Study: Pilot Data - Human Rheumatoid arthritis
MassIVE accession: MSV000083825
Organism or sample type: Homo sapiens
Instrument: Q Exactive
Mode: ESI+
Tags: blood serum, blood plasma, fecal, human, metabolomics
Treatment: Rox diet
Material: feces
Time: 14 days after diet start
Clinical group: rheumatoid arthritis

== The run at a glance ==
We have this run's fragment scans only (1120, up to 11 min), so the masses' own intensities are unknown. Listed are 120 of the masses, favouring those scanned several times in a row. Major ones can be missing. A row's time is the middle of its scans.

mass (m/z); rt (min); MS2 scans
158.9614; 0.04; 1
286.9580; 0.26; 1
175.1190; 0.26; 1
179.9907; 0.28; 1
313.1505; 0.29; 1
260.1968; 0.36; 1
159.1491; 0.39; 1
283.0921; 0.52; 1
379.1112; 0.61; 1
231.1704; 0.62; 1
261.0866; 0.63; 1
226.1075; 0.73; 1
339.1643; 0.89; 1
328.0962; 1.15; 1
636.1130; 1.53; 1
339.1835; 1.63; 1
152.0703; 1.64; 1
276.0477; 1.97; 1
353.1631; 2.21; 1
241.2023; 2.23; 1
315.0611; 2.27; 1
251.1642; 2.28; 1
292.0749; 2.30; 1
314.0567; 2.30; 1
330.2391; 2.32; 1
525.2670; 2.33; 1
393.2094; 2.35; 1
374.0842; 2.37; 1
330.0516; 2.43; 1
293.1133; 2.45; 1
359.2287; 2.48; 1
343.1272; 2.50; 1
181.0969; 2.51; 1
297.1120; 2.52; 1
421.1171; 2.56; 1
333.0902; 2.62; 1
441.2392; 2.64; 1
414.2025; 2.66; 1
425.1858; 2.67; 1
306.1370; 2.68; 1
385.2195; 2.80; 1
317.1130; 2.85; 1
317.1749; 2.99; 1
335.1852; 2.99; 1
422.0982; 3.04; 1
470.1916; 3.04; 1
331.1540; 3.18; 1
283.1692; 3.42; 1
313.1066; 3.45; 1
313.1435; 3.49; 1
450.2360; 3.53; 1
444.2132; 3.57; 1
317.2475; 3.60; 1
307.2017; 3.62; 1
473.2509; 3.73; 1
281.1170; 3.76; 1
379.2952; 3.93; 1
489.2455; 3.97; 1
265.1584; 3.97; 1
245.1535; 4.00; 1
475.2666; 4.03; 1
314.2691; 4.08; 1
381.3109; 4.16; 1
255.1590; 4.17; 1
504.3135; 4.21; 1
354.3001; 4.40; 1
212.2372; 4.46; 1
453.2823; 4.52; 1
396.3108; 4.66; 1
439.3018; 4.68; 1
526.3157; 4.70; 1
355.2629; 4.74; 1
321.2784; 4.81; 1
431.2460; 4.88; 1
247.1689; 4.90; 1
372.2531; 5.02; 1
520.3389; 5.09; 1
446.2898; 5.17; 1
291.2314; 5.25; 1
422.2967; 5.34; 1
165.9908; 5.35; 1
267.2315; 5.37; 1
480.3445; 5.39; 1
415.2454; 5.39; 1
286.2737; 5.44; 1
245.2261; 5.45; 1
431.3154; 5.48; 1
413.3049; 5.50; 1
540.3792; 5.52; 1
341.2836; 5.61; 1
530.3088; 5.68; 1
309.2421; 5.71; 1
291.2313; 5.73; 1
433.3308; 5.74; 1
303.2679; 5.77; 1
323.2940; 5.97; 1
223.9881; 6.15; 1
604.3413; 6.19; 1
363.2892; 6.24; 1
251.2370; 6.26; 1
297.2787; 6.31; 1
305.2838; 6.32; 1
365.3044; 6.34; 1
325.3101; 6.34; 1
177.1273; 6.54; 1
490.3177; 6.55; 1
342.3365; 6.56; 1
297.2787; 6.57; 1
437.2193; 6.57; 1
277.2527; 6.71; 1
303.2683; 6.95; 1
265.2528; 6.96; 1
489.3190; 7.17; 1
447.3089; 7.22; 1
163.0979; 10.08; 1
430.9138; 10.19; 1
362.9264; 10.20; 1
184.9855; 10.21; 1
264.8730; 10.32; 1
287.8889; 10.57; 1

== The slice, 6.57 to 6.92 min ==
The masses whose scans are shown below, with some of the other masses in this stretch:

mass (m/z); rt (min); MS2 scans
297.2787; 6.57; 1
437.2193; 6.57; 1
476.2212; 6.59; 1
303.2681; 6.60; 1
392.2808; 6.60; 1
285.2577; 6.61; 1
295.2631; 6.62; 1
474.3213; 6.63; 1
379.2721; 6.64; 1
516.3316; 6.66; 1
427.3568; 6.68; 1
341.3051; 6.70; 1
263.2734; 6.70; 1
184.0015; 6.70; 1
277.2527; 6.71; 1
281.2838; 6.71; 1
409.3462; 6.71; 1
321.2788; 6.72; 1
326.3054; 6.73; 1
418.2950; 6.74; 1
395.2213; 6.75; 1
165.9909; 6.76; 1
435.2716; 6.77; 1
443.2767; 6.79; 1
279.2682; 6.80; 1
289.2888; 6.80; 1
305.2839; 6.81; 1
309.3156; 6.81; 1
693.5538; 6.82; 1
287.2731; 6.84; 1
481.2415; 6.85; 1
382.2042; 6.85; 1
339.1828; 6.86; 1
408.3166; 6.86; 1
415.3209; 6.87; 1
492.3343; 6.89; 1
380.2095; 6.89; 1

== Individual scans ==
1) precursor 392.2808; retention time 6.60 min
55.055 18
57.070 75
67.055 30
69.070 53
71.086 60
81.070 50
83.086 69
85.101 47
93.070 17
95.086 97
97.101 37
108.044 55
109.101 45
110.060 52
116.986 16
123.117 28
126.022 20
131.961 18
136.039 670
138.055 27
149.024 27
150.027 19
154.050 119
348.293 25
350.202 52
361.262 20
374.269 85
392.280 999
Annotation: Tentatively 5-(hexadecanoylamino)-2-hydroxybenzoic acid, CCCCCCCCCCCCCCCC(=O)Nc1ccc(O)c(C(=O)O)c1 or a related isomer (C23H37NO4, [M+H]+). Class: Benzene and substituted derivatives.
Assigned peaks:
392.280 C23H38NO4+ precursor
374.269 C23H36NO3+ loss of H2O
154.050 C7H8NO3+
149.024 C8H5O3+
138.055 C7H8NO2+
136.039 C7H6NO2+
123.117 C9H15+
110.060 C6H8NO+
109.101 C8H13+
108.044 C6H6NO+
97.101 C7H13+
95.086 C7H11+
85.101 C6H13+
83.086 C6H11+
81.070 C6H9+
71.086 C5H11+
69.070 C5H9+
67.055 C5H7+
57.070 C4H9+

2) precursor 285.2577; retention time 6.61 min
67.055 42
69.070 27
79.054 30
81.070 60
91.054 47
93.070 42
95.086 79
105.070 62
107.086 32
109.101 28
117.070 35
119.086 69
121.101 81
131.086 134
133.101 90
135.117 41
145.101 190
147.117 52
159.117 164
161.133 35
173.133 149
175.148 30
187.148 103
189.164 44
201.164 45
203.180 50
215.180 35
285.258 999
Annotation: The ion is C21H33+.
Assigned peaks:
285.258 C21H33+ precursor
215.180 C16H23+ loss of C5H10
203.180 C15H23+ loss of C6H10
201.164 C15H21+ loss of C6H12
189.164 C14H21+ loss of C7H12
187.148 C14H19+ loss of C7H14
175.148 C13H19+
173.133 C13H17+
161.133 C12H17+
159.117 C12H15+
147.117 C11H15+
145.101 C11H13+
135.117 C10H15+
133.101 C10H13+
131.086 C10H11+
121.101 C9H13+
119.086 C9H11+
117.070 C9H9+
109.101 C8H13+
107.086 C8H11+
105.070 C8H9+
95.086 C7H11+
93.070 C7H9+
91.054 C7H7+
81.070 C6H9+
79.054 C6H7+
69.070 C5H9+
67.055 C5H7+

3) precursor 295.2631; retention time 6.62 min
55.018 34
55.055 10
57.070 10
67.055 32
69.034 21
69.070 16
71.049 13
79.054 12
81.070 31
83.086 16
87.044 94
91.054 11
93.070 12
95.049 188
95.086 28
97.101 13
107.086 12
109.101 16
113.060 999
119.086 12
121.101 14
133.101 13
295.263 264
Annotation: The ion is C19H35O2+.
Assigned peaks:
295.263 C19H35O2+ precursor
113.060 C6H9O2+
95.049 C6H7O+
87.044 C4H7O2+

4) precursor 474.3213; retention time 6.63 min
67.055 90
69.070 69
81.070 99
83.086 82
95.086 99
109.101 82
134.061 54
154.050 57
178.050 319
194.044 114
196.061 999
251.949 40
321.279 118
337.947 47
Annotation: Best ion formula, uncertain: C28H44NO5+.
Assigned peaks:
321.279 C21H37O2+
196.061 C9H10NO4+
194.044 C9H8NO4+
178.050 C9H8NO3+
154.050 C7H8NO3+
134.061 C8H8NO+
109.101 C8H13+
95.086 C7H11+
83.086 C6H11+
81.070 C6H9+
69.070 C5H9+
67.055 C5H7+

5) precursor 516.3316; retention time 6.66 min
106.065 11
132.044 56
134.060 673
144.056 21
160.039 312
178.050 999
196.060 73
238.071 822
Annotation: Formula only (level 4): ion C30H46NO6+; adduct uncertain.
Assigned peaks:
238.071 C11H12NO5+
196.060 C9H10NO4+
178.050 C9H8NO3+
160.039 C9H6NO2+
134.060 C8H8NO+
132.044 C8H6NO+

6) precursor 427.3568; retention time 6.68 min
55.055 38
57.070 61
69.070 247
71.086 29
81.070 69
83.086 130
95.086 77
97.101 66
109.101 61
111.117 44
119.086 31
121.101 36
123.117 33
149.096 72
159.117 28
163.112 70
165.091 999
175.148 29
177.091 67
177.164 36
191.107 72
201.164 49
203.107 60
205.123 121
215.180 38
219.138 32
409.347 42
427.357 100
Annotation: The ion is C29H47O2+. Class: Prenol lipids.
Assigned peaks:
427.357 C29H47O2+ precursor
409.347 C29H45O+ loss of H2O
205.123 C13H17O2+
203.107 C13H15O2+
201.164 C15H21+
191.107 C12H15O2+
177.091 C11H13O2+
165.091 C10H13O2+
163.112 C11H15O+
149.096 C10H13O+
111.117 C8H15+
109.101 C8H13+
97.101 C7H13+
95.086 C7H11+
83.086 C6H11+
81.070 C6H9+
69.070 C5H9+
57.070 C4H9+

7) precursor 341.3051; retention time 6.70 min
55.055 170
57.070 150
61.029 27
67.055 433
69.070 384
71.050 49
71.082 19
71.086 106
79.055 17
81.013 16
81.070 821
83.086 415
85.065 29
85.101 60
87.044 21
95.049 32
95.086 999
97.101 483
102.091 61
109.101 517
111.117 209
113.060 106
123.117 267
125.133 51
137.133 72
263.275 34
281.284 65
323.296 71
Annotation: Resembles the [M+H]+ spectrum of FA 22:1 (m/z 339.3258); the precursor differs by +O -CH2. Likely C21H40O3, observed as [M+H]+. The formula is firmer than the structure.
Assigned peaks:
137.133 C10H17+
125.133 C9H17+
123.117 C9H15+
113.060 C6H9O2+
111.117 C8H15+
109.101 C8H13+
97.101 C7H13+
95.086 C7H11+
95.049 C6H7O+
87.044 C4H7O2+
85.101 C6H13+
85.065 C5H9O+
83.086 C6H11+
81.070 C6H9+
79.055 C6H7+
71.086 C5H11+
71.050 C4H7O+
69.070 C5H9+
67.055 C5H7+
57.070 C4H9+
55.055 C4H7+

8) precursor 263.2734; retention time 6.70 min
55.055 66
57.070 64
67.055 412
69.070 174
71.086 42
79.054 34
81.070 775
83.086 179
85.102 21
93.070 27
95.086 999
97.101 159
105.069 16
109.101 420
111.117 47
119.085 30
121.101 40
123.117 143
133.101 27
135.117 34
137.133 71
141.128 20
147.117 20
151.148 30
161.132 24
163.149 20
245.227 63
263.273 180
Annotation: The ion is C19H35+.
Assigned peaks:
263.273 C19H35+ precursor
137.133 C10H17+
123.117 C9H15+
111.117 C8H15+
109.101 C8H13+
97.101 C7H13+
95.086 C7H11+
83.086 C6H11+
81.070 C6H9+
71.086 C5H11+
69.070 C5H9+
67.055 C5H7+
57.070 C4H9+
55.055 C4H7+

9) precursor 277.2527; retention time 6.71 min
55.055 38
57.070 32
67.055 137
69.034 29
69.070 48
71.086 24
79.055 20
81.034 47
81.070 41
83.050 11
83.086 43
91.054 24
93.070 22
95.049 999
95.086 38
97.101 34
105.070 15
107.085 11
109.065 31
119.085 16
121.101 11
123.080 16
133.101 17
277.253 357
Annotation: The ion is C19H33O+.
Candidates, with the chance of each:
1-(furan-2-yl)pentadecan-1-ol, CCCCCCCCCCCCCCC(O)c1ccco1 as [M+H-H2O]+ 8%
2-[(E)-pentadec-1-enyl]furan, CCCCCCCCCCCCCC=Cc1ccco1 as [M+H]+ 6%
not listed 86%
Assigned peaks:
277.253 C19H33O+ precursor
95.049 C6H7O+
83.086 C6H11+
81.070 C6H9+
81.034 C5H5O+
69.070 C5H9+
67.055 C5H7+

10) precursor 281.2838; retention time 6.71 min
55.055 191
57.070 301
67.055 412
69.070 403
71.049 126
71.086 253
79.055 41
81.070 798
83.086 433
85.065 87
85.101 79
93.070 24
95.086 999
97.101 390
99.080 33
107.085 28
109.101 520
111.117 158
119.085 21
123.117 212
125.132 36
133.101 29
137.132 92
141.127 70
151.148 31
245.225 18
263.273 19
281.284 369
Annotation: The ion is C19H37O+.
Assigned peaks:
281.284 C19H37O+ precursor
141.127 C9H17O+
137.132 C10H17+
123.117 C9H15+
111.117 C8H15+
109.101 C8H13+
97.101 C7H13+
95.086 C7H11+
85.101 C6H13+
85.065 C5H9O+
83.086 C6H11+
81.070 C6H9+
79.055 C6H7+
71.086 C5H11+
71.049 C4H7O+
69.070 C5H9+
67.055 C5H7+
57.070 C4H9+
55.055 C4H7+

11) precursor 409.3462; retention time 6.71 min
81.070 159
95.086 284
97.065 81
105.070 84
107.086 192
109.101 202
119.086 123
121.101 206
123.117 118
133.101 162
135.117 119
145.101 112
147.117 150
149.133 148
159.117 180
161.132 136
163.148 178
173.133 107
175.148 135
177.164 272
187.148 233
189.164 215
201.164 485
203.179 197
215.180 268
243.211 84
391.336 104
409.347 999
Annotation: The ion is C29H45O+.
Assigned peaks:
409.347 C29H45O+ precursor
391.336 C29H43+ loss of H2O
243.211 C18H27+
215.180 C16H23+
203.179 C15H23+
201.164 C15H21+
189.164 C14H21+
187.148 C14H19+
177.164 C13H21+
175.148 C13H19+
173.133 C13H17+
163.148 C12H19+
161.132 C12H17+
159.117 C12H15+
149.133 C11H17+
147.117 C11H15+
145.101 C11H13+
135.117 C10H15+
133.101 C10H13+
123.117 C9H15+
121.101 C9H13+
119.086 C9H11+
109.101 C8H13+
107.086 C8H11+
105.070 C8H9+
97.065 C6H9O+
95.086 C7H11+
81.070 C6H9+

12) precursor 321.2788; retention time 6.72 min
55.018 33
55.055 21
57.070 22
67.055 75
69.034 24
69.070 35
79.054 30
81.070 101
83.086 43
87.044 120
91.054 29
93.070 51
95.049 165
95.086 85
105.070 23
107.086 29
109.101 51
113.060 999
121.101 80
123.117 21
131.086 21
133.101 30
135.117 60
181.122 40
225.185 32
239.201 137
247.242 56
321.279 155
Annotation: C21H37O2+; most likely C21H36O2 as [M+H]+. No structure assigned.
Assigned peaks:
321.279 C21H37O2+ precursor
247.242 C18H31+ loss of C3H6O2
239.201 C15H27O2+ loss of C6H10
181.122 C11H17O2+
135.117 C10H15+
121.101 C9H13+
113.060 C6H9O2+
109.101 C8H13+
95.086 C7H11+
95.049 C6H7O+
93.070 C7H9+
87.044 C4H7O2+
83.086 C6H11+
81.070 C6H9+
67.055 C5H7+

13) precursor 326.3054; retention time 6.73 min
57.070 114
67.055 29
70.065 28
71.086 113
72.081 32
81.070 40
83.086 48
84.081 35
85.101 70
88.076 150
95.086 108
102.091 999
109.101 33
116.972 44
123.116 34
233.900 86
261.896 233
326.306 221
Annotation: The ion is C20H40NO2+.
Assigned peaks:
326.306 C20H40NO2+ precursor
102.091 C5H12NO+
95.086 C7H11+
88.076 C4H10NO+
85.101 C6H13+
83.086 C6H11+
71.086 C5H11+
57.070 C4H9+

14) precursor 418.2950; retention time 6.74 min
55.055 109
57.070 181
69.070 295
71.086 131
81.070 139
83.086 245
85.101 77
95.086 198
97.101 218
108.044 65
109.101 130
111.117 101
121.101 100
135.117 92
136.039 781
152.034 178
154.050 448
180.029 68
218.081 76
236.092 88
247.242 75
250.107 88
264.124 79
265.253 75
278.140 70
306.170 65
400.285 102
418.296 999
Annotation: The ion is C25H40NO4+. Class: Benzene and substituted derivatives.
Assigned peaks:
418.296 C25H40NO4+ precursor
400.285 C25H38NO3+ loss of H2O
306.170 C17H24NO4+
278.140 C15H20NO4+
265.253 C18H33O+
264.124 C14H18NO4+
250.107 C13H16NO4+
247.242 C18H31+
236.092 C12H14NO4+
218.081 C12H12NO3+
180.029 C8H6NO4+
154.050 C7H8NO3+
152.034 C7H6NO3+
136.039 C7H6NO2+
135.117 C10H15+
121.101 C9H13+
111.117 C8H15+
109.101 C8H13+
108.044 C6H6NO+
97.101 C7H13+
95.086 C7H11+
85.101 C6H13+
83.086 C6H11+
81.070 C6H9+
71.086 C5H11+
69.070 C5H9+
57.070 C4H9+
55.055 C4H7+

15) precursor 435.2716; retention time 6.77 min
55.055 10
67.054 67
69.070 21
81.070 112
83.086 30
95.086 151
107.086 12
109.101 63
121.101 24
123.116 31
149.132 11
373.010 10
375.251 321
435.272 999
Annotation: C23H40NaO6+; most likely C23H40O6 as [M+Na]+. No structure assigned.
Candidates for C23H40O6 [M+Na]+, with the chance of each:
2,4-diacetyloxyheptadec-16-enyl acetate, C=CCCCCCCCCCCCC(CC(COC(C)=O)OC(C)=O)OC(C)=O 28%
not listed 72%
Assigned peaks:
435.272 C23H40NaO6+ precursor
375.251 C21H36NaO4+ loss of C2H4O2
123.116 C9H15+
121.101 C9H13+
109.101 C8H13+
95.086 C7H11+
83.086 C6H11+
81.070 C6H9+
69.070 C5H9+
67.054 C5H7+

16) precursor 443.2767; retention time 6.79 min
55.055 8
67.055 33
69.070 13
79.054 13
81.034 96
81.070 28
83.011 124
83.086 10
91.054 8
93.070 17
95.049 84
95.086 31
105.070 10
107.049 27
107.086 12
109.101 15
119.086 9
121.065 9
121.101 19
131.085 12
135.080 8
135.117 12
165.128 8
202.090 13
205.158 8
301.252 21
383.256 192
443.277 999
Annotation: C25H40NaO5+; most likely C25H40O5 as [M+Na]+. No structure assigned.
Assigned peaks:
443.277 C25H40NaO5+ precursor
383.256 C23H36NaO3+ loss of C2H4O2
301.252 C21H33O+
205.158 C14H21O+
165.128 C11H17O+
135.117 C10H15+
135.080 C9H11O+
131.085 C10H11+
121.101 C9H13+
121.065 C8H9O+
119.086 C9H11+
109.101 C8H13+
107.086 C8H11+
107.049 C7H7O+
105.070 C8H9+
95.086 C7H11+
95.049 C6H7O+
93.070 C7H9+
91.054 C7H7+
83.086 C6H11+
83.011 C2H4NaO2+
81.070 C6H9+
81.034 C5H5O+
79.054 C6H7+
69.070 C5H9+
67.055 C5H7+
55.055 C4H7+

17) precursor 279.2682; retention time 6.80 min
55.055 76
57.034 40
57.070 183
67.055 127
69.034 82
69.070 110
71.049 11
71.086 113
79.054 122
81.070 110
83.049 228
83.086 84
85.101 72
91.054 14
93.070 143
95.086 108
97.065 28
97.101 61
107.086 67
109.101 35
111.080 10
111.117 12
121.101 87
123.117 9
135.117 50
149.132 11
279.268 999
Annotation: The ion is C19H35O+.
Candidates for C19H34O [M+H]+, with the chance of each:
nonadec-1-yn-4-one, C#CCC(=O)CCCCCCCCCCCCCCC 7%
C#CC(O)C=CCCCCCCCCCCCCCC (in silico) 5%
not listed 88%
Assigned peaks:
279.268 C19H35O+ precursor
149.132 C11H17+
135.117 C10H15+
121.101 C9H13+
111.117 C8H15+
111.080 C7H11O+
109.101 C8H13+
107.086 C8H11+
97.101 C7H13+
97.065 C6H9O+
95.086 C7H11+
93.070 C7H9+
91.054 C7H7+
85.101 C6H13+
83.086 C6H11+
83.049 C5H7O+
81.070 C6H9+
79.054 C6H7+
71.086 C5H11+
71.049 C4H7O+
69.070 C5H9+
69.034 C4H5O+
67.055 C5H7+
57.070 C4H9+
57.034 C3H5O+
55.055 C4H7+

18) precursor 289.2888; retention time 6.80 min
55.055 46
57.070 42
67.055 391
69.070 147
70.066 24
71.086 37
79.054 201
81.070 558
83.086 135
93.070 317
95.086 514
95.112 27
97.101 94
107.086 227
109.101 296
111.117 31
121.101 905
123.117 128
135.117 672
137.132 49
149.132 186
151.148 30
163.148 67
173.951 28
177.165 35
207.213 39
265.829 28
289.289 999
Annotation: The ion is C21H37+.
Assigned peaks:
289.289 C21H37+ precursor
163.148 C12H19+
149.132 C11H17+
137.132 C10H17+
135.117 C10H15+
123.117 C9H15+
121.101 C9H13+
109.101 C8H13+
107.086 C8H11+
97.101 C7H13+
95.086 C7H11+
93.070 C7H9+
83.086 C6H11+
81.070 C6H9+
79.054 C6H7+
71.086 C5H11+
69.070 C5H9+
67.055 C5H7+
57.070 C4H9+
55.055 C4H7+

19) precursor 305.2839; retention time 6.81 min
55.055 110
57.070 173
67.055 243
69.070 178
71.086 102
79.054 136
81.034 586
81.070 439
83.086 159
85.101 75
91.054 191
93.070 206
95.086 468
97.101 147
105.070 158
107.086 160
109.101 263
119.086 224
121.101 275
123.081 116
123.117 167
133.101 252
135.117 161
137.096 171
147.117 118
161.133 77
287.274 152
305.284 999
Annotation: The ion is C21H37O+.
Assigned peaks:
305.284 C21H37O+ precursor
287.274 C21H35+ loss of H2O
161.133 C12H17+
147.117 C11H15+
137.096 C9H13O+
135.117 C10H15+
133.101 C10H13+
123.117 C9H15+
123.081 C8H11O+
121.101 C9H13+
119.086 C9H11+
109.101 C8H13+
107.086 C8H11+
105.070 C8H9+
97.101 C7H13+
95.086 C7H11+
93.070 C7H9+
91.054 C7H7+
85.101 C6H13+
83.086 C6H11+
81.070 C6H9+
81.034 C5H5O+
79.054 C6H7+
71.086 C5H11+
69.070 C5H9+
67.055 C5H7+
57.070 C4H9+
55.055 C4H7+

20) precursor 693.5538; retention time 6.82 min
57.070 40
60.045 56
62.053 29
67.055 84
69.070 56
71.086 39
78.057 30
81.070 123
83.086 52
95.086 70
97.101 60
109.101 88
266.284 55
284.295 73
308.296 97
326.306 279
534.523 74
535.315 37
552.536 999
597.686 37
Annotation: C37H78N2O7P+; most likely C37H77N2O7P as [M+H]+. No structure assigned. Class: Organic phosphoric acids and derivatives.
Assigned peaks:
552.536 C35H70NO3+
534.523 C35H68NO2+
326.306 C20H40NO2+
308.296 C20H38NO+
284.295 C18H38NO+
266.284 C18H36N+
109.101 C8H13+
97.101 C7H13+
95.086 C7H11+
83.086 C6H11+
81.070 C6H9+
69.070 C5H9+
67.055 C5H7+
60.045 C2H6NO+
57.070 C4H9+

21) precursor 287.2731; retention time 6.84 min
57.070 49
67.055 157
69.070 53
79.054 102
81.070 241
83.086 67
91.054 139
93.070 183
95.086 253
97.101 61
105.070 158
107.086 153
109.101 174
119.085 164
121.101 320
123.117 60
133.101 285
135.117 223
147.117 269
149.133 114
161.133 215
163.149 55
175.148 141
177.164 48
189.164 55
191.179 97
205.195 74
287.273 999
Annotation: The ion is C21H35+.
Assigned peaks:
287.273 C21H35+ precursor
205.195 C15H25+ loss of C6H10
191.179 C14H23+ loss of C7H12
189.164 C14H21+ loss of C7H14
177.164 C13H21+
175.148 C13H19+
163.149 C12H19+
161.133 C12H17+
149.133 C11H17+
147.117 C11H15+
135.117 C10H15+
133.101 C10H13+
123.117 C9H15+
121.101 C9H13+
119.085 C9H11+
109.101 C8H13+
107.086 C8H11+
105.070 C8H9+
97.101 C7H13+
95.086 C7H11+
93.070 C7H9+
91.054 C7H7+
83.086 C6H11+
81.070 C6H9+
79.054 C6H7+
69.070 C5H9+
67.055 C5H7+
57.070 C4H9+

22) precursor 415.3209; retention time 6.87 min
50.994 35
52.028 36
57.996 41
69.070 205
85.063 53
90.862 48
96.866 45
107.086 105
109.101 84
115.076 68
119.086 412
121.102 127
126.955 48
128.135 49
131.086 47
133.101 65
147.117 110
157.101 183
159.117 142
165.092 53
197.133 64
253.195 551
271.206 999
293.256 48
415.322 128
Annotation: Formula C27H42O3, ion [M+H]+. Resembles diosgenin (CC1CCC2(OC1)OC1CC3C4CC=C5CC(O)CCC5(C)C4CCC3(C)C1C2C) but not peak for peak; possibly an isomer. Belongs to Lipids and lipid-like molecules / Prenol lipids.
Assigned peaks:
415.322 C27H43O3+ precursor
271.206 C19H27O+
253.195 C19H25+
197.133 C15H17+
159.117 C12H15+
157.101 C12H13+
147.117 C11H15+
133.101 C10H13+
121.102 C9H13+
109.101 C8H13+
107.086 C8H11+
69.070 C5H9+

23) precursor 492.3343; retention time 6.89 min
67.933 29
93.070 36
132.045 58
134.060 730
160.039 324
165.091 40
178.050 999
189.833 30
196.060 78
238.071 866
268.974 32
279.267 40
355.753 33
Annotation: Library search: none. Candidate ion formulas, none certain: C25H50NO6S+ 0.29.

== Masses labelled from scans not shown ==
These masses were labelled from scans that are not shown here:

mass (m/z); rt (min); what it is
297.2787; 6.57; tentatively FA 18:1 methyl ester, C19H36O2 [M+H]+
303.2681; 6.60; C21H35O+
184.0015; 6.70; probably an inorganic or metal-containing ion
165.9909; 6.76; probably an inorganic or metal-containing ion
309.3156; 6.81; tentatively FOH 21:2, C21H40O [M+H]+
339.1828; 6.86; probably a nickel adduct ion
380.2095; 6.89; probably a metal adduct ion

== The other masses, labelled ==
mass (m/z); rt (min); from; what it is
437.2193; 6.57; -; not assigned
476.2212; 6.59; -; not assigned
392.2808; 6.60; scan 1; tentatively 5-(hexadecanoylamino)-2-hydroxybenzoic acid or an isomer, C23H37NO4 [M+H]+
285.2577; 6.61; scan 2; C21H33+
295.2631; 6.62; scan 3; C19H35O2+
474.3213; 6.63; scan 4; tentatively C28H44NO5+
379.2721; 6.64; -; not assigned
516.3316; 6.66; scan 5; C30H46NO6+
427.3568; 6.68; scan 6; C29H47O2+
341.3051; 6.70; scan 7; probably C21H40O3 [M+H]+
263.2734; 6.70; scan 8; C19H35+
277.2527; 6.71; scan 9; C19H33O+
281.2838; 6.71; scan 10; C19H37O+
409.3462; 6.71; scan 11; C29H45O+
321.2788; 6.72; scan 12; probably C21H36O2 [M+H]+
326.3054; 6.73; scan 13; C20H40NO2+
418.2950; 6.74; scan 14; C25H40NO4+
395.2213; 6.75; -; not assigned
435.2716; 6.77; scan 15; probably C23H40O6 [M+Na]+
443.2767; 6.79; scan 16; probably C25H40O5 [M+Na]+
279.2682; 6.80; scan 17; C19H35O+
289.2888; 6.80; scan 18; C21H37+
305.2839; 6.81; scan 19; C21H37O+
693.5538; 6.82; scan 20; probably C37H77N2O7P [M+H]+
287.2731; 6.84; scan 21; C21H35+
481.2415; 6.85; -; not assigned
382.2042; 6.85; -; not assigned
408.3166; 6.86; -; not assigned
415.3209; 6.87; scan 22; tentatively diosgenin or an isomer, C27H42O3 [M+H]+
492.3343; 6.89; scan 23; not assigned